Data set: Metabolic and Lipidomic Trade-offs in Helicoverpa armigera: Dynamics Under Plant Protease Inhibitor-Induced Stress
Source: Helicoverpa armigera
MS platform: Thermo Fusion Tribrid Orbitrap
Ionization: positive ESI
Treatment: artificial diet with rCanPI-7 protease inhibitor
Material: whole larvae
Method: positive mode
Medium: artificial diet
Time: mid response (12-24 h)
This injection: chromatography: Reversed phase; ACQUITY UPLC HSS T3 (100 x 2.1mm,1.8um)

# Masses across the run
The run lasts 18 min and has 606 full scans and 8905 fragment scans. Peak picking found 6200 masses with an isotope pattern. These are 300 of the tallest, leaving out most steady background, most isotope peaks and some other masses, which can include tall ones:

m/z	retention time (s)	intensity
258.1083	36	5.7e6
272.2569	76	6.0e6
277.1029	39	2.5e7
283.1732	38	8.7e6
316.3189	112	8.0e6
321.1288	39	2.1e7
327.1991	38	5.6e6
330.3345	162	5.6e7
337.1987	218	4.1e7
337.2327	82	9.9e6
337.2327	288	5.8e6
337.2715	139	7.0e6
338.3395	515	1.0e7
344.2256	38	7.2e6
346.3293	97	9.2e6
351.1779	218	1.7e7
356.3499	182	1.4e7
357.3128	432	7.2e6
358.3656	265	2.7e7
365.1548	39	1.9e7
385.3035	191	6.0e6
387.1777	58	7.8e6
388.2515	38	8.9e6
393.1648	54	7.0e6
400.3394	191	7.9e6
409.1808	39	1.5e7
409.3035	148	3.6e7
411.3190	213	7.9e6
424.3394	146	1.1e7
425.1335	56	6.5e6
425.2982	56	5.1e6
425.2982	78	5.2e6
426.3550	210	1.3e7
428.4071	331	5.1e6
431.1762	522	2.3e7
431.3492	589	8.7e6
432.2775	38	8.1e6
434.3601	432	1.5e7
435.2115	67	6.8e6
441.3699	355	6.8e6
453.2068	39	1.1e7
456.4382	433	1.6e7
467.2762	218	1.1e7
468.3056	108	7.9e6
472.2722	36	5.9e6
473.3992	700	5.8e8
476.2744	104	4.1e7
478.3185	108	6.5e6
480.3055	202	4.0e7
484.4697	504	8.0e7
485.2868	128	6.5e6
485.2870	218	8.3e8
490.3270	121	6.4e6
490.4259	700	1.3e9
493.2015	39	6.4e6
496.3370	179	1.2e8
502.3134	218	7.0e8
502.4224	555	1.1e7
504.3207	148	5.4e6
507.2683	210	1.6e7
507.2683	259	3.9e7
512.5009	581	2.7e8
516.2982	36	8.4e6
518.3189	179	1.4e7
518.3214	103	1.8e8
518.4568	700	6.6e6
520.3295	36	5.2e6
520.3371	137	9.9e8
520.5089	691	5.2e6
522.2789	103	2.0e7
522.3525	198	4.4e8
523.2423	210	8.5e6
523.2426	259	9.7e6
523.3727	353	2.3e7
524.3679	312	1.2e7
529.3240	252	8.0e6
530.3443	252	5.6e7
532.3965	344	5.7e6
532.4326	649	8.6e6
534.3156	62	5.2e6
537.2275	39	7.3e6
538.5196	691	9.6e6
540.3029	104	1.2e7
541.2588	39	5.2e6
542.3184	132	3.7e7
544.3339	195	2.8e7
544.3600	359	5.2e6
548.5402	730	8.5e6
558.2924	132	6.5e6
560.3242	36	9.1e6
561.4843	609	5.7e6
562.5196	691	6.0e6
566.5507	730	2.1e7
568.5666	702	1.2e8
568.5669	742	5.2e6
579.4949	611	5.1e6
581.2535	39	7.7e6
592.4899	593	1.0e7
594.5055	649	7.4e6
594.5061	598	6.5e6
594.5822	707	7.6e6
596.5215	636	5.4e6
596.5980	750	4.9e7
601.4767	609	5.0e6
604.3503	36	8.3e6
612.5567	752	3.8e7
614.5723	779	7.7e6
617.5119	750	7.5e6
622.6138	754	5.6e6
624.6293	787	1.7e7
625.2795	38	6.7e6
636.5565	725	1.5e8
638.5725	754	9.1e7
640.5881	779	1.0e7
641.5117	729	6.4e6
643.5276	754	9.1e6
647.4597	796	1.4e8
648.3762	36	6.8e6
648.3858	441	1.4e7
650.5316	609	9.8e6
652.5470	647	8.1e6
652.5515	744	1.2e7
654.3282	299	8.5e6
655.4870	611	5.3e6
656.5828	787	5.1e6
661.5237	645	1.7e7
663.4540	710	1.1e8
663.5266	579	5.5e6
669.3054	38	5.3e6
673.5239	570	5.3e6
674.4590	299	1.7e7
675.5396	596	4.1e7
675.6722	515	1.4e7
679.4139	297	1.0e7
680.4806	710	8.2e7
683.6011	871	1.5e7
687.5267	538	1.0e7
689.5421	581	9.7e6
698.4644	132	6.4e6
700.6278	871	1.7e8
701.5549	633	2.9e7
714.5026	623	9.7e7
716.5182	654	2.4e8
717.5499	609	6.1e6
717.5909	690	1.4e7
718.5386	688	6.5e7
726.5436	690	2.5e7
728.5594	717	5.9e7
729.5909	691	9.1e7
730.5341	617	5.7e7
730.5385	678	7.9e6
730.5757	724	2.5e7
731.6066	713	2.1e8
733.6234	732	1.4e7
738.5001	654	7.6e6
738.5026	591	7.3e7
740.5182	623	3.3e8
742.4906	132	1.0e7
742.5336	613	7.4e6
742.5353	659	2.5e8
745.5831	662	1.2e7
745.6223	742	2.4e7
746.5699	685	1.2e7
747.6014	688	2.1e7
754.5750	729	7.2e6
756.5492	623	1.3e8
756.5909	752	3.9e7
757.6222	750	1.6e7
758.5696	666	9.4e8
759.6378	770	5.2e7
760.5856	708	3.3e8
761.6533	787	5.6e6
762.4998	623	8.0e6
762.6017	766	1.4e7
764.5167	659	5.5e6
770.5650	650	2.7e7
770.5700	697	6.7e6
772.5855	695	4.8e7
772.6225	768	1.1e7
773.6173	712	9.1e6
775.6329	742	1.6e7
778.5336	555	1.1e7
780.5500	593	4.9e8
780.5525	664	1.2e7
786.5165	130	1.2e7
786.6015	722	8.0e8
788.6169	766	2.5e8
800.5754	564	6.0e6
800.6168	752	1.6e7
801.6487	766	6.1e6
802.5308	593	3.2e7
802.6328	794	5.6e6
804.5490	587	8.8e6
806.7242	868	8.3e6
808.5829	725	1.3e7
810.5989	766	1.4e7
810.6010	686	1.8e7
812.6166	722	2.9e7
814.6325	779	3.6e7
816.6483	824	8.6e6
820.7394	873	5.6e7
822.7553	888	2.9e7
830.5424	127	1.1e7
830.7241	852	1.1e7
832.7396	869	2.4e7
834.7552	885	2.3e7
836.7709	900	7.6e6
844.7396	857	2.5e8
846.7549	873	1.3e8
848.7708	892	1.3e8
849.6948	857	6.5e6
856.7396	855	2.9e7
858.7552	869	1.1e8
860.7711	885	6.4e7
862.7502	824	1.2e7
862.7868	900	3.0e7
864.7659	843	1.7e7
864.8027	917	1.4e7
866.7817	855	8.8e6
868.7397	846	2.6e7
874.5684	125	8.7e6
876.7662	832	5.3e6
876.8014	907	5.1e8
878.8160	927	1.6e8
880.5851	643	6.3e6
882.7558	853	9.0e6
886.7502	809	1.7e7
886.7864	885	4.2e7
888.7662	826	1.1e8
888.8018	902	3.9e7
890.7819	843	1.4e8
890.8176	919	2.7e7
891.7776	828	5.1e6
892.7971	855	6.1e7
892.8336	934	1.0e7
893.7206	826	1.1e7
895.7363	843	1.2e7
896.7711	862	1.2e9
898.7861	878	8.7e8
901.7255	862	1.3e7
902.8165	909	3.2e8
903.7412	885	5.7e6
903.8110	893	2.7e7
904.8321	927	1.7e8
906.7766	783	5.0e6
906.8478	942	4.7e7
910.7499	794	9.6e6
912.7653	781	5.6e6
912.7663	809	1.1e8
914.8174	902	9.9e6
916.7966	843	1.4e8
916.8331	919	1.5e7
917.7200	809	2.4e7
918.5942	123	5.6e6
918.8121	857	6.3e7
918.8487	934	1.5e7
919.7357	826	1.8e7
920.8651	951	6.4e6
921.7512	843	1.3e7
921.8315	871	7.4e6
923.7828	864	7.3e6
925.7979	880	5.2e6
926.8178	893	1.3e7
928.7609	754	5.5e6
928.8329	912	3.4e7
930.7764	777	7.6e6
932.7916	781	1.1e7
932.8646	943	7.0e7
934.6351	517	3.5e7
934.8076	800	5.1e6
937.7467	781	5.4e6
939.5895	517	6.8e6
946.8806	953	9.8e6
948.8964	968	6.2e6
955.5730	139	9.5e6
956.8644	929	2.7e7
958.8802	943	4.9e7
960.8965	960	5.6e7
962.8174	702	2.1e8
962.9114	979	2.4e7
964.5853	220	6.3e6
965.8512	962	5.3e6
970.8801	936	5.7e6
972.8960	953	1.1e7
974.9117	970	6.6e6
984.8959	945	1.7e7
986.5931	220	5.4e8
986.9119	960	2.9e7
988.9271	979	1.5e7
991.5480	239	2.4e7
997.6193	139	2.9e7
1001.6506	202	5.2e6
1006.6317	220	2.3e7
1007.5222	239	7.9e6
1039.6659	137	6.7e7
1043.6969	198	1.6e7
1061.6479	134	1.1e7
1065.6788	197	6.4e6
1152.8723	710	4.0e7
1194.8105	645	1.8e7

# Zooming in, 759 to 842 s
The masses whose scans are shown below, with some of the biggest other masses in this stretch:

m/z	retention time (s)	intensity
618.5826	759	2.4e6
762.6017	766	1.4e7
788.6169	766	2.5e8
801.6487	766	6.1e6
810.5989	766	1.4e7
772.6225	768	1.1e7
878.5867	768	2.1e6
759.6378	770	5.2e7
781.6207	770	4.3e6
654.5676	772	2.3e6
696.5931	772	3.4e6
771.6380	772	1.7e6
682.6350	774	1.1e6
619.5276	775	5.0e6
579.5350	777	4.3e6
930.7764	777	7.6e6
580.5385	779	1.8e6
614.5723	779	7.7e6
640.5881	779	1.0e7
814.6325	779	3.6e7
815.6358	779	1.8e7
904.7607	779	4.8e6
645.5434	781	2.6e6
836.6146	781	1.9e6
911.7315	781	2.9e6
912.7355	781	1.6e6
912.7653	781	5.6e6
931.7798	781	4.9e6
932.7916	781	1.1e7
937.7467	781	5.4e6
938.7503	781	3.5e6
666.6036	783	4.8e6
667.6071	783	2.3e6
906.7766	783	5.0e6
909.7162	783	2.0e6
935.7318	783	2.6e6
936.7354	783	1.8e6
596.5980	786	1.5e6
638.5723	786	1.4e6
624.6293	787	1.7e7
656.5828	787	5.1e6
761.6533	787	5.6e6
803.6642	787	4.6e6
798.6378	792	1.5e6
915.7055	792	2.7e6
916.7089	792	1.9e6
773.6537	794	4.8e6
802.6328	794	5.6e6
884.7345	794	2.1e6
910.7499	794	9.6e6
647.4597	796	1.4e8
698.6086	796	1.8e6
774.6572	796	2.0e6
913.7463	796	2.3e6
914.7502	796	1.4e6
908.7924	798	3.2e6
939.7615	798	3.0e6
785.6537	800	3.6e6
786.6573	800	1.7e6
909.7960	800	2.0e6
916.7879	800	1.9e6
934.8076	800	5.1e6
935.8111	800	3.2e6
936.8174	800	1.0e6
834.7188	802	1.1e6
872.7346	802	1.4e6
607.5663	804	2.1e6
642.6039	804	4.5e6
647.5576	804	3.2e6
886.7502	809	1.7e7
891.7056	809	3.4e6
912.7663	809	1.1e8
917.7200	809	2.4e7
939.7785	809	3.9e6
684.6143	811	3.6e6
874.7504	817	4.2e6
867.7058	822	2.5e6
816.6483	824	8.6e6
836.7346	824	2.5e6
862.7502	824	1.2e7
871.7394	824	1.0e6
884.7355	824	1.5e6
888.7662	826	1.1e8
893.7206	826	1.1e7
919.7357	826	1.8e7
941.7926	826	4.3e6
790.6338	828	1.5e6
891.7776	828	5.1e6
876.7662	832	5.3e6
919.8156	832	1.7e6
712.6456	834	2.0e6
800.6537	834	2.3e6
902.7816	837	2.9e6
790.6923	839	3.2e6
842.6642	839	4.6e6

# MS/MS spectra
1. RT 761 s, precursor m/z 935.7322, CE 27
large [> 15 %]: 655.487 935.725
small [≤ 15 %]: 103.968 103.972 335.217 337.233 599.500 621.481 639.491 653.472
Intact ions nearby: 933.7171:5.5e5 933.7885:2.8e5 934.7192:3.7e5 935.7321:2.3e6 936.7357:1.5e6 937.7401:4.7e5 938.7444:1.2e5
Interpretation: Ion formula probably C57H100NaO8+.

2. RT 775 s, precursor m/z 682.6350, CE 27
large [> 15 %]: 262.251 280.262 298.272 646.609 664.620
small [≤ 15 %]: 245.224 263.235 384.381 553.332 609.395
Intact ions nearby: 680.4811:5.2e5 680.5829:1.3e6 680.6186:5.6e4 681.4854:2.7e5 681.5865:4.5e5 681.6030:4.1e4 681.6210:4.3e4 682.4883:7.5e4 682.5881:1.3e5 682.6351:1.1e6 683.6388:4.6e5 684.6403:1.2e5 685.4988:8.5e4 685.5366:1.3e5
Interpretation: C42H84NO5+; most likely C42H83NO5 as [M+H]+. No structure assigned. Confidence 0.97.
Peak assignments: 664.620 = C42H82NO4+ loss of H2O; 646.609 = C42H80NO3+ loss of 2 H2O; 384.381 = C24H50NO2+; 298.272 = C18H36NO2+; 280.262 = C18H34NO+; 263.235 = C18H31O+; 262.251 = C18H32N+; 245.224 = C18H29+

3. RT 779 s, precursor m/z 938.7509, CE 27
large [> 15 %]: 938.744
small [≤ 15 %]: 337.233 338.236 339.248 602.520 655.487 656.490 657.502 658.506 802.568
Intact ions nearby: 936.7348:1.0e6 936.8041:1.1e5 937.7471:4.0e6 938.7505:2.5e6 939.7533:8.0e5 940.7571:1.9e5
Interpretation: Ion formula probably C57H102NaO8+.

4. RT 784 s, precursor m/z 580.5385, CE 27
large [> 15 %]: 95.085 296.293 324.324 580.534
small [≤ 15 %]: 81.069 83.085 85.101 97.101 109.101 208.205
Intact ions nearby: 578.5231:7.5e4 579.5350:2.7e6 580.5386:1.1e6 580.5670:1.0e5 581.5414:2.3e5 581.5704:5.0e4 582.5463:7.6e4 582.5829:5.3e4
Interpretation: Ion formula probably C37H71O4+.

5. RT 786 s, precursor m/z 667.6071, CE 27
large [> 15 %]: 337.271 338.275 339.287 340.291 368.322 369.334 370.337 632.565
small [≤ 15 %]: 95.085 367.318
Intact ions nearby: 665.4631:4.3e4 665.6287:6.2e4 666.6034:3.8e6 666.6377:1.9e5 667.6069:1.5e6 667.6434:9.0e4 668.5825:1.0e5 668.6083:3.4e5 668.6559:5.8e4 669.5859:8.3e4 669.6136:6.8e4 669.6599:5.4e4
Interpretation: Ion formula probably C41H80NO5+.

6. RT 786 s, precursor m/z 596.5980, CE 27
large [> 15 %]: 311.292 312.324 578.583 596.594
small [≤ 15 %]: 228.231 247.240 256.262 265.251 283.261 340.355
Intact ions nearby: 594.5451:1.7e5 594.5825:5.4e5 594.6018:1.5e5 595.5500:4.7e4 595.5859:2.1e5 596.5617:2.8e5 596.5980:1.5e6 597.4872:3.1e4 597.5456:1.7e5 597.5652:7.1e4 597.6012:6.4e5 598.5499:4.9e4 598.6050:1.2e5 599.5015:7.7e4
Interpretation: C38H78NO3+; most likely C38H77NO3 as [M+H]+. No structure assigned. Confidence 0.98.
Peak assignments: 596.594 = C38H78NO3+ precursor; 578.583 = C38H76NO2+ loss of H2O; 340.355 = C22H46NO+; 312.324 = C20H42NO+; 311.292 = C20H39O2+; 283.261 = C18H35O2+; 265.251 = C18H33O+; 256.262 = C16H34NO+; 247.240 = C18H31+; 228.231 = C14H30NO+

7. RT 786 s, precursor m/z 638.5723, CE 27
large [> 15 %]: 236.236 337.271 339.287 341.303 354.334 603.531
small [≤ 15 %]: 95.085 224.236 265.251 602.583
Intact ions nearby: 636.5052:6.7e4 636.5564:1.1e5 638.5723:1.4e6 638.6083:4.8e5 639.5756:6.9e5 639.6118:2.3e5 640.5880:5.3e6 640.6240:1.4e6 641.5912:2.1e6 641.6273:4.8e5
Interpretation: Composition C39H76NO5+; not identified further. Confidence 1.00.
Peak assignments: 603.531 = C39H71O4+ loss of H2O + NH3; 354.334 = C22H44NO2+; 341.303 = C21H41O3+; 339.287 = C21H39O3+; 337.271 = C21H37O3+; 265.251 = C18H33O+; 236.236 = C16H30N+; 224.236 = C15H30N+; 95.085 = C7H11+

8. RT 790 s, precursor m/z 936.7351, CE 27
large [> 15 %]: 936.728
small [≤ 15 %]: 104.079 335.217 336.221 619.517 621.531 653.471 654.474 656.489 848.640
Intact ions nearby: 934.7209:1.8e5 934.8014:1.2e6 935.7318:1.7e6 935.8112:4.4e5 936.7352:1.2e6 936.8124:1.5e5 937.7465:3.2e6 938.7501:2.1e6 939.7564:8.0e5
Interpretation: Ion formula probably C57H100NaO8+.

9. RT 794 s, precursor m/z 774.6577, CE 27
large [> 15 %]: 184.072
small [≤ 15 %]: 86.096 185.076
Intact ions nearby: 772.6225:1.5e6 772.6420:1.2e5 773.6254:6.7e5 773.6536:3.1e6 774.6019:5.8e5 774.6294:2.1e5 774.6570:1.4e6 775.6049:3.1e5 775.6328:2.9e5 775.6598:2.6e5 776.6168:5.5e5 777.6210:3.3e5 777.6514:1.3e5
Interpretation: Probably SM 39:1;O2, C44H89N2O6P, as [M+H]+. What was isolated is the M+1 isotope of that ion. Confidence 0.90.

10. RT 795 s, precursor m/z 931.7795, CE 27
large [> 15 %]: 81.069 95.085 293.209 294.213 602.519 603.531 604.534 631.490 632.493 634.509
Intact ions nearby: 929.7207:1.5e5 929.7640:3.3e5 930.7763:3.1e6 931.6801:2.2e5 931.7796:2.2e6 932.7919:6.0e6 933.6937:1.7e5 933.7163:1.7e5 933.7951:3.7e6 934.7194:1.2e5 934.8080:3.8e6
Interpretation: Ion formula probably C57H104NO8+.

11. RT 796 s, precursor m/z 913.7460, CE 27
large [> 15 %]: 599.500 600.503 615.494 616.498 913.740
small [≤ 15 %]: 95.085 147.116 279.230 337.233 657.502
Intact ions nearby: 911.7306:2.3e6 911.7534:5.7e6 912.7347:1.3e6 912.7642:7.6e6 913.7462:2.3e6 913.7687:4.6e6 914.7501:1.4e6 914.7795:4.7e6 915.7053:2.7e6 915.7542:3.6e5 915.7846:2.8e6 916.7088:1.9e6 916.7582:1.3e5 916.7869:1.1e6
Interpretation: Ion formula probably C55H102NaO8+. The spectrum may be mixed.
Peak assignments: 913.740 = C55H102NaO8+ precursor; 657.502 = C39H70NaO6+; 147.116 = C11H15+; 95.085 = C7H11+

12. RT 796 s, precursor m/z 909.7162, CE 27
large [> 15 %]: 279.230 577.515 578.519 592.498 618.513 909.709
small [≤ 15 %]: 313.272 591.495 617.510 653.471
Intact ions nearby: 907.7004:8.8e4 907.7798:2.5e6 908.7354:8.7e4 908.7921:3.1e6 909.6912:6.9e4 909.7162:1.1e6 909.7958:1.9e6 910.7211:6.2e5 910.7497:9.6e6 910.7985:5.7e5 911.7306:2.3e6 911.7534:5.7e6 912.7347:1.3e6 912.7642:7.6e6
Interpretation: Ion formula probably C55H98NaO8+. The spectrum may be mixed.
Peak assignments: 909.709 = C55H98NaO8+ precursor; 653.471 = C39H66NaO6+; 313.272 = C19H37O3+

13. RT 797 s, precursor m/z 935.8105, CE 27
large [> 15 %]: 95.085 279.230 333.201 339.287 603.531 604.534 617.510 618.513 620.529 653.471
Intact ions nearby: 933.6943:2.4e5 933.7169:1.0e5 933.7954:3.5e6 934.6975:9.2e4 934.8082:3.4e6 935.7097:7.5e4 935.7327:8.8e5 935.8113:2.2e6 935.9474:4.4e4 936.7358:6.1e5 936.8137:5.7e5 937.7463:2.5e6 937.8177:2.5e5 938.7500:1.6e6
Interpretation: Ion formula probably C57H108NO8+.

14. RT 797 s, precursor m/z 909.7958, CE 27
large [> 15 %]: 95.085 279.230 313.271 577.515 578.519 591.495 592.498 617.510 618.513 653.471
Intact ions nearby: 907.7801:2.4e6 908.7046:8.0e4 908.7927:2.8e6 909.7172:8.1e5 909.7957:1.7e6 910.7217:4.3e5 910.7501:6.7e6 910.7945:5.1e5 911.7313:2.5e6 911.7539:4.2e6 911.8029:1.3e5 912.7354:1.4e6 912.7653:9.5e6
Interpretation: Ion formula probably C55H106NO8+.

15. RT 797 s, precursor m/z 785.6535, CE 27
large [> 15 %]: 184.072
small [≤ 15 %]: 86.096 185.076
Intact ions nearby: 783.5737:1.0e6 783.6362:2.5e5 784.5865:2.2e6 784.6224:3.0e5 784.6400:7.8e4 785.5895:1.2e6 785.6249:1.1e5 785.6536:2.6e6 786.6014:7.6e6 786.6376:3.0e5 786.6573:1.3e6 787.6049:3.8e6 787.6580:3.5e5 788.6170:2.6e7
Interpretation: Probably SM 40:2;O2, C45H89N2O6P, as [M+H]+. Confidence 0.89.
Peak assignments: 184.072 = C5H15NO4P+

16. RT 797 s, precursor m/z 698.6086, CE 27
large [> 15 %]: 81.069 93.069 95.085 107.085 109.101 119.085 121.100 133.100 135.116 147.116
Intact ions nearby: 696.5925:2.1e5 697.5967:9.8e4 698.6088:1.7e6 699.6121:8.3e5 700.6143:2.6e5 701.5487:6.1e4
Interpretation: C45H80NO4+; most likely C45H76O4 as [M+NH4]+. No structure assigned. Confidence 0.89.
Peak assignments: 147.116 = C11H15+; 135.116 = C10H15+; 133.100 = C10H13+; 121.100 = C9H13+; 119.085 = C9H11+; 109.101 = C8H13+; 107.085 = C8H11+; 95.085 = C7H11+; 93.069 = C7H9+; 81.069 = C6H9+

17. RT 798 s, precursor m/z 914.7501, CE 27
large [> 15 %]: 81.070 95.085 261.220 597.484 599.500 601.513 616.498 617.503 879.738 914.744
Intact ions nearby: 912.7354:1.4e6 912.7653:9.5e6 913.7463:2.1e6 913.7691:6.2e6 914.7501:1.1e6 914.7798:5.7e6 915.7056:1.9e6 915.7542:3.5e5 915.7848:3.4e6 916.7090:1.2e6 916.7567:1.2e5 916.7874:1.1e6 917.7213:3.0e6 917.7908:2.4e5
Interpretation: Ion formula probably C55H102NaO8+. The spectrum may be mixed.

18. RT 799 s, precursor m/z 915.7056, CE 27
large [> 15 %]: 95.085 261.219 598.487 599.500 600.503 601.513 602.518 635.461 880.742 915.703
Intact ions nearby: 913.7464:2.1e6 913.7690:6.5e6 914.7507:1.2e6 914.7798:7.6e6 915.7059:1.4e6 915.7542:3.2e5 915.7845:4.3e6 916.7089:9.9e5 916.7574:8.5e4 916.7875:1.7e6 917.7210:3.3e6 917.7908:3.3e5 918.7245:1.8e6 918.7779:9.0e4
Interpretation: Ion formula probably C57H96NaO7+. The spectrum may be mixed.
Peak assignments: 915.703 = C57H96NaO7+ precursor; 95.085 = C7H11+

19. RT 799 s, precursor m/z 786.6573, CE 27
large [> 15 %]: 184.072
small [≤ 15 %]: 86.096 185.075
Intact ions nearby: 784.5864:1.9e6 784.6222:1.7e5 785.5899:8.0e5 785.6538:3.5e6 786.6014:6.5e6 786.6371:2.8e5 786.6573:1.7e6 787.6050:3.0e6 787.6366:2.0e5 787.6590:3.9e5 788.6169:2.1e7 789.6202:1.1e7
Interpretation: Probably SM 40:2;O2, C45H89N2O6P, as [M+H]+. What was isolated is the M+1 isotope of that ion. Confidence 0.83. The spectrum may be mixed.

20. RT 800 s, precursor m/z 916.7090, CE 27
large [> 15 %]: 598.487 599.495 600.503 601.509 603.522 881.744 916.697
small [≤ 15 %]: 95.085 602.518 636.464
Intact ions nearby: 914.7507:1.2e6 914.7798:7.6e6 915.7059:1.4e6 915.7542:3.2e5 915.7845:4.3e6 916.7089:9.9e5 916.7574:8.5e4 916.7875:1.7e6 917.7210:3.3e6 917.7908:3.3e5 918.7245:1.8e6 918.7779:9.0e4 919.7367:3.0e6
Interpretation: Ion formula probably C57H96NaO7+. The spectrum may be mixed.

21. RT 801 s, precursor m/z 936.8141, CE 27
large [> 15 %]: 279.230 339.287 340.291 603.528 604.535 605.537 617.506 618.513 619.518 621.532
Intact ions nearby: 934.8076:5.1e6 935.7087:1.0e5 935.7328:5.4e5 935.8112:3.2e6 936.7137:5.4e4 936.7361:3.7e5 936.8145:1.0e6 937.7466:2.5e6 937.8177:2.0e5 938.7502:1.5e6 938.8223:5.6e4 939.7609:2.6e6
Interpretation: No confident match or formula.

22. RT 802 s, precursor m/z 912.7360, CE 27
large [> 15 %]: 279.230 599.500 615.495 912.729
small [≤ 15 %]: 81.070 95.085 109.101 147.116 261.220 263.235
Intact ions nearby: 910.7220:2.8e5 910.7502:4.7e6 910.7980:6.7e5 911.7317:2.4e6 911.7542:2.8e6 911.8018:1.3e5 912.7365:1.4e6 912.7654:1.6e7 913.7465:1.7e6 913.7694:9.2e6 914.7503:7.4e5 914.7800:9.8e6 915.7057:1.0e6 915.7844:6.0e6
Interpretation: Ion formula probably C55H100NaO8+. The spectrum may be mixed.

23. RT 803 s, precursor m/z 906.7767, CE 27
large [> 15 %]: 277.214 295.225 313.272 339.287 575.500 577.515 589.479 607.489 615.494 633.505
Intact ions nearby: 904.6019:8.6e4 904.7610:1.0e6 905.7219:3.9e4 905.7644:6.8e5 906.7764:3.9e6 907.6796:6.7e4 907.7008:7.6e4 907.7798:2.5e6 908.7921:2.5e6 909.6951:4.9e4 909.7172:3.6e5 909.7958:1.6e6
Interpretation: Ion formula probably C55H104NO8+.
Peak assignments: 633.505 = C39H69O6+; 607.489 = C37H67O6+; 589.479 = C37H65O5+; 577.515 = C37H69O4+; 575.500 = C37H67O4+; 339.287 = C21H39O3+; 313.272 = C19H37O3+; 295.225 = C18H31O3+; 277.214 = C18H29O2+

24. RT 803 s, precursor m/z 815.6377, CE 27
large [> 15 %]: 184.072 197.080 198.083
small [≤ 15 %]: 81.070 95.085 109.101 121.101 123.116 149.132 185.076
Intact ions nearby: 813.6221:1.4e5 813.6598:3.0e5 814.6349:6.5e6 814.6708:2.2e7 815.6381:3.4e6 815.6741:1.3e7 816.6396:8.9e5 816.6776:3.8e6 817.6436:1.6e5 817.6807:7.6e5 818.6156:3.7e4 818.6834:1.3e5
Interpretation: Probably PC 38:2, C46H88NO8P, as [M+H]+. What was isolated is the M+1 isotope of that ion. Confidence 0.90. The spectrum may be mixed.

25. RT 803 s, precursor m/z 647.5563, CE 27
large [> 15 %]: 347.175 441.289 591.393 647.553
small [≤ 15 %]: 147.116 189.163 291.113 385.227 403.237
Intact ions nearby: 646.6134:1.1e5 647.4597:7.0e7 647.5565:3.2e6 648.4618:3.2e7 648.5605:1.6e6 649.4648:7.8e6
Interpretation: Composition C39H76NaO5+; not identified further. This ion alone may not settle the call. The spectrum may be mixed.

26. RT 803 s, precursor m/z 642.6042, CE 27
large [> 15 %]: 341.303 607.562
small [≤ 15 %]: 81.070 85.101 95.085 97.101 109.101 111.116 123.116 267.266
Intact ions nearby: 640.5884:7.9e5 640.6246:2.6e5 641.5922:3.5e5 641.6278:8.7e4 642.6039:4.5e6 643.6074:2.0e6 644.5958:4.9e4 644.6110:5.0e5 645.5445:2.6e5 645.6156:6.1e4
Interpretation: DG 18:0_18:0, C39H76O5, [M+NH4]+; diacylglycerol by its class-specific fragments.
Peak assignments: 607.562 = C39H75O4+ loss of H2O + NH3; 341.303 = C21H41O3+; 267.266 = C18H35O+; 109.101 = C8H13+; 97.101 = C7H13+; 95.085 = C7H11+

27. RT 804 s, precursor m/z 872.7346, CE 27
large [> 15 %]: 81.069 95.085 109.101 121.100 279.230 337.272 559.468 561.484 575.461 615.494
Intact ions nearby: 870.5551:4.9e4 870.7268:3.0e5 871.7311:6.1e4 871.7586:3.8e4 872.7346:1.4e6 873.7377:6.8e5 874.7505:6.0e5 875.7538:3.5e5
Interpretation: Ion formula probably C54H98NO7+.
Peak assignments: 615.494 = C39H67O5+; 575.461 = C36H63O5+; 561.484 = C36H65O4+; 559.468 = C36H63O4+; 337.272 = C21H37O3+; 279.230 = C18H31O2+; 121.100 = C9H13+; 109.101 = C8H13+; 95.085 = C7H11+; 81.069 = C6H9+

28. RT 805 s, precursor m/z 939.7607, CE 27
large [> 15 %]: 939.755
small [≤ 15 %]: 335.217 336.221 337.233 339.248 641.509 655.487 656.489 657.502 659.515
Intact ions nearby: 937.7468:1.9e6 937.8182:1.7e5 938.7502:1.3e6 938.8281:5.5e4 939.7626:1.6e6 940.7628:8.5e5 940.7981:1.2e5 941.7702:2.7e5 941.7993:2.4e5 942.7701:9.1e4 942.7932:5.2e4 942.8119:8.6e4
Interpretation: Ion formula probably C57H104NaO8+.
Peak assignments: 939.755 = C57H104NaO8+ precursor; 659.515 = C39H72NaO6+; 655.487 = C39H68NaO6+; 339.248 = C18H36NaO4+; 335.217 = C18H32NaO4+

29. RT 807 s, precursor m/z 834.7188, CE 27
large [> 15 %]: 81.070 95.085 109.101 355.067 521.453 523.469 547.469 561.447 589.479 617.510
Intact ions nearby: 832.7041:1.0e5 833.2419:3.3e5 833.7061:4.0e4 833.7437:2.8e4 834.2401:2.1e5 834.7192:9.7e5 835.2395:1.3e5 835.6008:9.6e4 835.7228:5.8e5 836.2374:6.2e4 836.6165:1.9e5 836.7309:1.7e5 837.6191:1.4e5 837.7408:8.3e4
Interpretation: Ion formula probably C51H96NO7+. Confidence 0.71.
Peak assignments: 617.510 = C39H69O5+; 589.479 = C37H65O5+; 561.447 = C35H61O5+; 547.469 = C35H63O4+; 523.469 = C33H63O4+; 521.453 = C33H61O4+; 109.101 = C8H13+; 95.085 = C7H11+; 81.070 = C6H9+

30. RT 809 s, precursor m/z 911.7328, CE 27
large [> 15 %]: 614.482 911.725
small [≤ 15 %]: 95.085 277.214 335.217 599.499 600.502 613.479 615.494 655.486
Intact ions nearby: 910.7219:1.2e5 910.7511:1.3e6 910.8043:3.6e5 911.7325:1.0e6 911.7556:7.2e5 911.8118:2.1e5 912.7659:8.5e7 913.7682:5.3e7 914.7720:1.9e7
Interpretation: Ion formula probably C55H100NaO8+. The spectrum may be mixed.
Peak assignments: 911.725 = C55H100NaO8+ precursor; 655.486 = C39H68NaO6+; 95.085 = C7H11+

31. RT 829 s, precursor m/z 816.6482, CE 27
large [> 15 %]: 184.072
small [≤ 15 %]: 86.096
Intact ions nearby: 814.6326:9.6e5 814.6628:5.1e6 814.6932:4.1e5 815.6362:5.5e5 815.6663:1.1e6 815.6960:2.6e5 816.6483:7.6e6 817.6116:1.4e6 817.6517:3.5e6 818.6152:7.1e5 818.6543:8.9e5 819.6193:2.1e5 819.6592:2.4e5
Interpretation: C46H91NO8P+; most likely C46H90NO8P as [M+H]+. No structure assigned. Confidence 0.99. Likely class: Glycerophospholipids.
Peak assignments: 184.072 = C5H15NO4P+

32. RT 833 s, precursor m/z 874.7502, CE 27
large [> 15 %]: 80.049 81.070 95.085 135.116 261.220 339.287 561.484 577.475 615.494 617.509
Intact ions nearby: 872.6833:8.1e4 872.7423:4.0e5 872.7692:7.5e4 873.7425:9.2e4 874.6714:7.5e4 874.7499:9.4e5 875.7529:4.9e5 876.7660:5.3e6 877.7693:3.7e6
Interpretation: Ion formula probably C54H100NO7+. Confidence 0.80.
Peak assignments: 617.509 = C39H69O5+; 615.494 = C39H67O5+; 577.475 = C36H65O5+; 561.484 = C36H65O4+; 339.287 = C21H39O3+; 261.220 = C18H29O+; 135.116 = C10H15+; 95.085 = C7H11+; 81.070 = C6H9+

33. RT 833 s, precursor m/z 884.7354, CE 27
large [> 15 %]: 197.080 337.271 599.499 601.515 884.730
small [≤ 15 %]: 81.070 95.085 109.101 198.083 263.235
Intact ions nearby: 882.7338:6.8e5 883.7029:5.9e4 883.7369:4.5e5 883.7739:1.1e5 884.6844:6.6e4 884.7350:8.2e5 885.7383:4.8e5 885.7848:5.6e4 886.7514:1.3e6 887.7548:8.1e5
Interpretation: Ion formula probably C53H99NNaO7+. This ion alone may not settle the call. Confidence 0.90.
Peak assignments: 884.730 = C53H99NNaO7+ precursor; 197.080 = C10H13O4+; 109.101 = C8H13+; 95.085 = C7H11+; 81.070 = C6H9+

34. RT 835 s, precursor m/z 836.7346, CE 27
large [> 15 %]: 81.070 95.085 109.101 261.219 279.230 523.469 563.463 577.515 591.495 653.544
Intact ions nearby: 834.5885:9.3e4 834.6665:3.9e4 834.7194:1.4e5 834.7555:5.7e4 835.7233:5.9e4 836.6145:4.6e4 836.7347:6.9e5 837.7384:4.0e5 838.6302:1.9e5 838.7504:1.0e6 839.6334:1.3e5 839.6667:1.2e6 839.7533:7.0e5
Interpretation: Composition C51H98NO7+; not identified further. Confidence 0.98.
Peak assignments: 591.495 = C37H67O5+; 577.515 = C37H69O4+; 563.463 = C35H63O5+; 523.469 = C33H63O4+; 279.230 = C18H31O2+; 261.219 = C18H29O+; 109.101 = C8H13+; 95.085 = C7H11+; 81.070 = C6H9+

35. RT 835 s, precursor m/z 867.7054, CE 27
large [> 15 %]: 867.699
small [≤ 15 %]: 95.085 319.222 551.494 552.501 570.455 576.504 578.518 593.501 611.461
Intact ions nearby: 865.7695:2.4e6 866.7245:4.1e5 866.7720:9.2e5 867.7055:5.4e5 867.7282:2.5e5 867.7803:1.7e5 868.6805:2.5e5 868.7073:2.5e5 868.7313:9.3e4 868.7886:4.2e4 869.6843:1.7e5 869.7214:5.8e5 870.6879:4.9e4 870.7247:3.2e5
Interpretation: Composition C53H96NaO7+; not identified further. Confidence 0.90. Likely class: Glycerolipids.
Peak assignments: 867.699 = C53H96NaO7+ precursor; 611.461 = C37H64NaO5+; 551.494 = C33H68NaO4+; 95.085 = C7H11+

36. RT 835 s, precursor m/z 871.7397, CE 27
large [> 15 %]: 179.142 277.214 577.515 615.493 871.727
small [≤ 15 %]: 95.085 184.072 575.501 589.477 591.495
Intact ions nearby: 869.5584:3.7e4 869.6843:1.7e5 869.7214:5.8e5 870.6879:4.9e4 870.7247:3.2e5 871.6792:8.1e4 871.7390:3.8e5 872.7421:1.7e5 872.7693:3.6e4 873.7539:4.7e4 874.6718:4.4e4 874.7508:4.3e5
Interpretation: By mass alone: 95.085 C7H11+.

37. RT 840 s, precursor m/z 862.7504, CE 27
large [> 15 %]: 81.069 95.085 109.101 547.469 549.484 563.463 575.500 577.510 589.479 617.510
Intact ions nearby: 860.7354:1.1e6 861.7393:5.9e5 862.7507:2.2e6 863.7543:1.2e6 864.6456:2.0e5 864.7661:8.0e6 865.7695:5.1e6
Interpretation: Ion formula probably C53H100NO7+.
Peak assignments: 617.510 = C39H69O5+; 589.479 = C37H65O5+; 575.500 = C37H67O4+; 563.463 = C35H63O5+; 549.484 = C35H65O4+; 547.469 = C35H63O4+; 109.101 = C8H13+; 95.085 = C7H11+; 81.069 = C6H9+

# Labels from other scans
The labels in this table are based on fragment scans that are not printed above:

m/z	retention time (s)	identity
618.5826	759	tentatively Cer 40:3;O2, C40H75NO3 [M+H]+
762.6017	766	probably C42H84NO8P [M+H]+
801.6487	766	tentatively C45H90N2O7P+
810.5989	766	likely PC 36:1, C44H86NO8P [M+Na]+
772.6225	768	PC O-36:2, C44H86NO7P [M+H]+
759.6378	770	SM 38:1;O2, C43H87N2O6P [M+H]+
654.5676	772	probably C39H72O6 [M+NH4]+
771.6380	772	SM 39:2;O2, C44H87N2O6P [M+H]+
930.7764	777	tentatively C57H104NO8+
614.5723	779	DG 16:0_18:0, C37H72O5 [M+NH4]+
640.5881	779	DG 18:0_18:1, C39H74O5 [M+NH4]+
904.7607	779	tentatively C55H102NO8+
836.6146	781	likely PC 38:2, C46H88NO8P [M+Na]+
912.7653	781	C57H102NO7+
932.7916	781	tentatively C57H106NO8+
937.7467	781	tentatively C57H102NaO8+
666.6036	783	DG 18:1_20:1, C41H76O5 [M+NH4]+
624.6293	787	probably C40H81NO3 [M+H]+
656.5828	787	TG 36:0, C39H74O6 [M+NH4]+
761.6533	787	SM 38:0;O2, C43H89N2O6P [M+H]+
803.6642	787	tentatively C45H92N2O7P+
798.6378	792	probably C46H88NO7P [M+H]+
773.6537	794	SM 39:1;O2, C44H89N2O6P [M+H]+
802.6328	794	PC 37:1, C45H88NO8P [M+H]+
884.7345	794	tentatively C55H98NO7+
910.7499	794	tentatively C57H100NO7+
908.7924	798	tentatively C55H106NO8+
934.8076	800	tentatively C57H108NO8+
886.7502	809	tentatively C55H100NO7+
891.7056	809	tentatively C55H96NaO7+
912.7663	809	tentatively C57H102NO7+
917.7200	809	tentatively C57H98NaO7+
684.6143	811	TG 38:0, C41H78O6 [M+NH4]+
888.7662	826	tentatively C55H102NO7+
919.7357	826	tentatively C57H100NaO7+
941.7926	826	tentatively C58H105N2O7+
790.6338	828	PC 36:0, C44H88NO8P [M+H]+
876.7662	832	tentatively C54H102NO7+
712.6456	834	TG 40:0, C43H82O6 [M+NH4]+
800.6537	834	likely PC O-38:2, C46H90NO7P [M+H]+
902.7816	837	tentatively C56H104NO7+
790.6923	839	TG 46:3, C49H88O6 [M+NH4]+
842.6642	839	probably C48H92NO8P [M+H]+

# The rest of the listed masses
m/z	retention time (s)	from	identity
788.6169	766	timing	probably [M+H]+ of the molecule that gives 810.5989 (likely PC 36:1)
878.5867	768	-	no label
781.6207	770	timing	probably [M+Na]+ of the molecule that gives 759.6378 (SM 38:1;O2)
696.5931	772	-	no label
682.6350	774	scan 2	probably C42H83NO5 [M+H]+
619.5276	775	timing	probably [M+Na]+ of the molecule that gives 614.5723 (DG 16:0_18:0)
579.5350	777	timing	probably [M+H-H2O]+ of the molecule that gives 614.5723 (DG 16:0_18:0)
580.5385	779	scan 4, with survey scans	probably an isotope peak of 579.5350
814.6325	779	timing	probably [M+H]+ of the molecule that gives 836.6146 (likely PC 38:2)
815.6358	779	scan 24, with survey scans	probably an isotope peak of 814.6325
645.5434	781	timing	probably [M+Na]+ of the molecule that gives 640.5881 (DG 18:0_18:1)
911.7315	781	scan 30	tentatively C55H100NaO8+ (the spectrum may be mixed)
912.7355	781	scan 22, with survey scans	probably an isotope peak of 911.7315
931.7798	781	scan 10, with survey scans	probably an isotope peak of 930.7764
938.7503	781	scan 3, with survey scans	probably an isotope peak of 937.7467
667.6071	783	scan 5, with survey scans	probably an isotope peak of 666.6036
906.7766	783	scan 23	tentatively C55H104NO8+
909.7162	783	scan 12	tentatively C55H98NaO8+ (the spectrum may be mixed)
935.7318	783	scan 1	tentatively C57H100NaO8+
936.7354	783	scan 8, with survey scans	probably an isotope peak of 935.7318
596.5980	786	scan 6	probably C38H77NO3 [M+H]+
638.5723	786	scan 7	C39H76NO5+
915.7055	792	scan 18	tentatively C57H96NaO7+ (the spectrum may be mixed)
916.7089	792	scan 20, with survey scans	probably an isotope peak of 915.7055
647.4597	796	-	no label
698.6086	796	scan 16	probably C45H76O4 [M+NH4]+
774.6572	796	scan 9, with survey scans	probably an isotope peak of 773.6537
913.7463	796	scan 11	tentatively C55H102NaO8+ (the spectrum may be mixed)
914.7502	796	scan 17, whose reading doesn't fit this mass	no label
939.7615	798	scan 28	tentatively C57H104NaO8+
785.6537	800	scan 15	likely SM 40:2;O2, C45H89N2O6P [M+H]+
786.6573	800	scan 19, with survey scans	probably an isotope peak of 785.6537
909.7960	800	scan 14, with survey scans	probably an isotope peak of 908.7924
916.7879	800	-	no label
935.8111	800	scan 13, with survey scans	probably an isotope peak of 934.8076
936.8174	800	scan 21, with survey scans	probably an isotope peak of 934.8076
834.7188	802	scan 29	tentatively C51H96NO7+
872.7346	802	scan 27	tentatively C54H98NO7+
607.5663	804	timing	probably [M+H-H2O]+ of the molecule that gives 642.6039 (DG 18:0_18:0)
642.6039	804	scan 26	DG 18:0_18:0, C39H76O5 [M+NH4]+
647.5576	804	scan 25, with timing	probably [M+Na]+ of the molecule that gives 642.6039 (DG 18:0_18:0)
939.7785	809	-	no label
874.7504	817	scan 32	tentatively C54H100NO7+
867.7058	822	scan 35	C53H96NaO7+
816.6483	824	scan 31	probably C46H90NO8P [M+H]+
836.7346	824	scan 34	C51H98NO7+
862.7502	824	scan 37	tentatively C53H100NO7+
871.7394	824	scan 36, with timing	probably [M+H]+ of the molecule that gives 888.7662 (tentatively C55H98O7)
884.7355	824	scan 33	tentatively C53H99NNaO7+
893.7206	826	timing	probably [M+Na]+ of the molecule that gives 888.7662 (tentatively C55H98O7)
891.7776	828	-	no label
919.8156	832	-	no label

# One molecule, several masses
- At 766 s, 2 masses probably come from one molecule, likely PC 36:1 (C44H86NO8P): 810.5989 [M+Na]+ and 788.6169 [M+H]+.
- At 770 s, 2 masses probably come from one molecule, SM 38:1;O2 (C43H87N2O6P): 759.6378 [M+H]+ and 781.6207 [M+Na]+.
- At 779 s, 2 masses probably come from one molecule, DG 18:0_18:1 (C39H74O5): 640.5881 [M+NH4]+ and 645.5434 [M+Na]+.
- At 779 s, 3 masses probably come from one molecule, DG 16:0_18:0 (C37H72O5): 614.5723 [M+NH4]+, 619.5276 [M+Na]+ and 579.5350 [M+H-H2O]+.
- At 781 s, 2 masses probably come from one molecule, likely PC 38:2 (C46H88NO8P): 836.6146 [M+Na]+ and 814.6325 [M+H]+.
- At 804 s, 3 masses probably come from one molecule, DG 18:0_18:0 (C39H76O5): 642.6039 [M+NH4]+, 647.5576 [M+Na]+ and 607.5663 [M+H-H2O]+.
- At 826 s, 3 masses probably come from one molecule, C55H98O7: 888.7662 [M+NH4]+, 871.7394 [M+H]+ and 893.7206 [M+Na]+.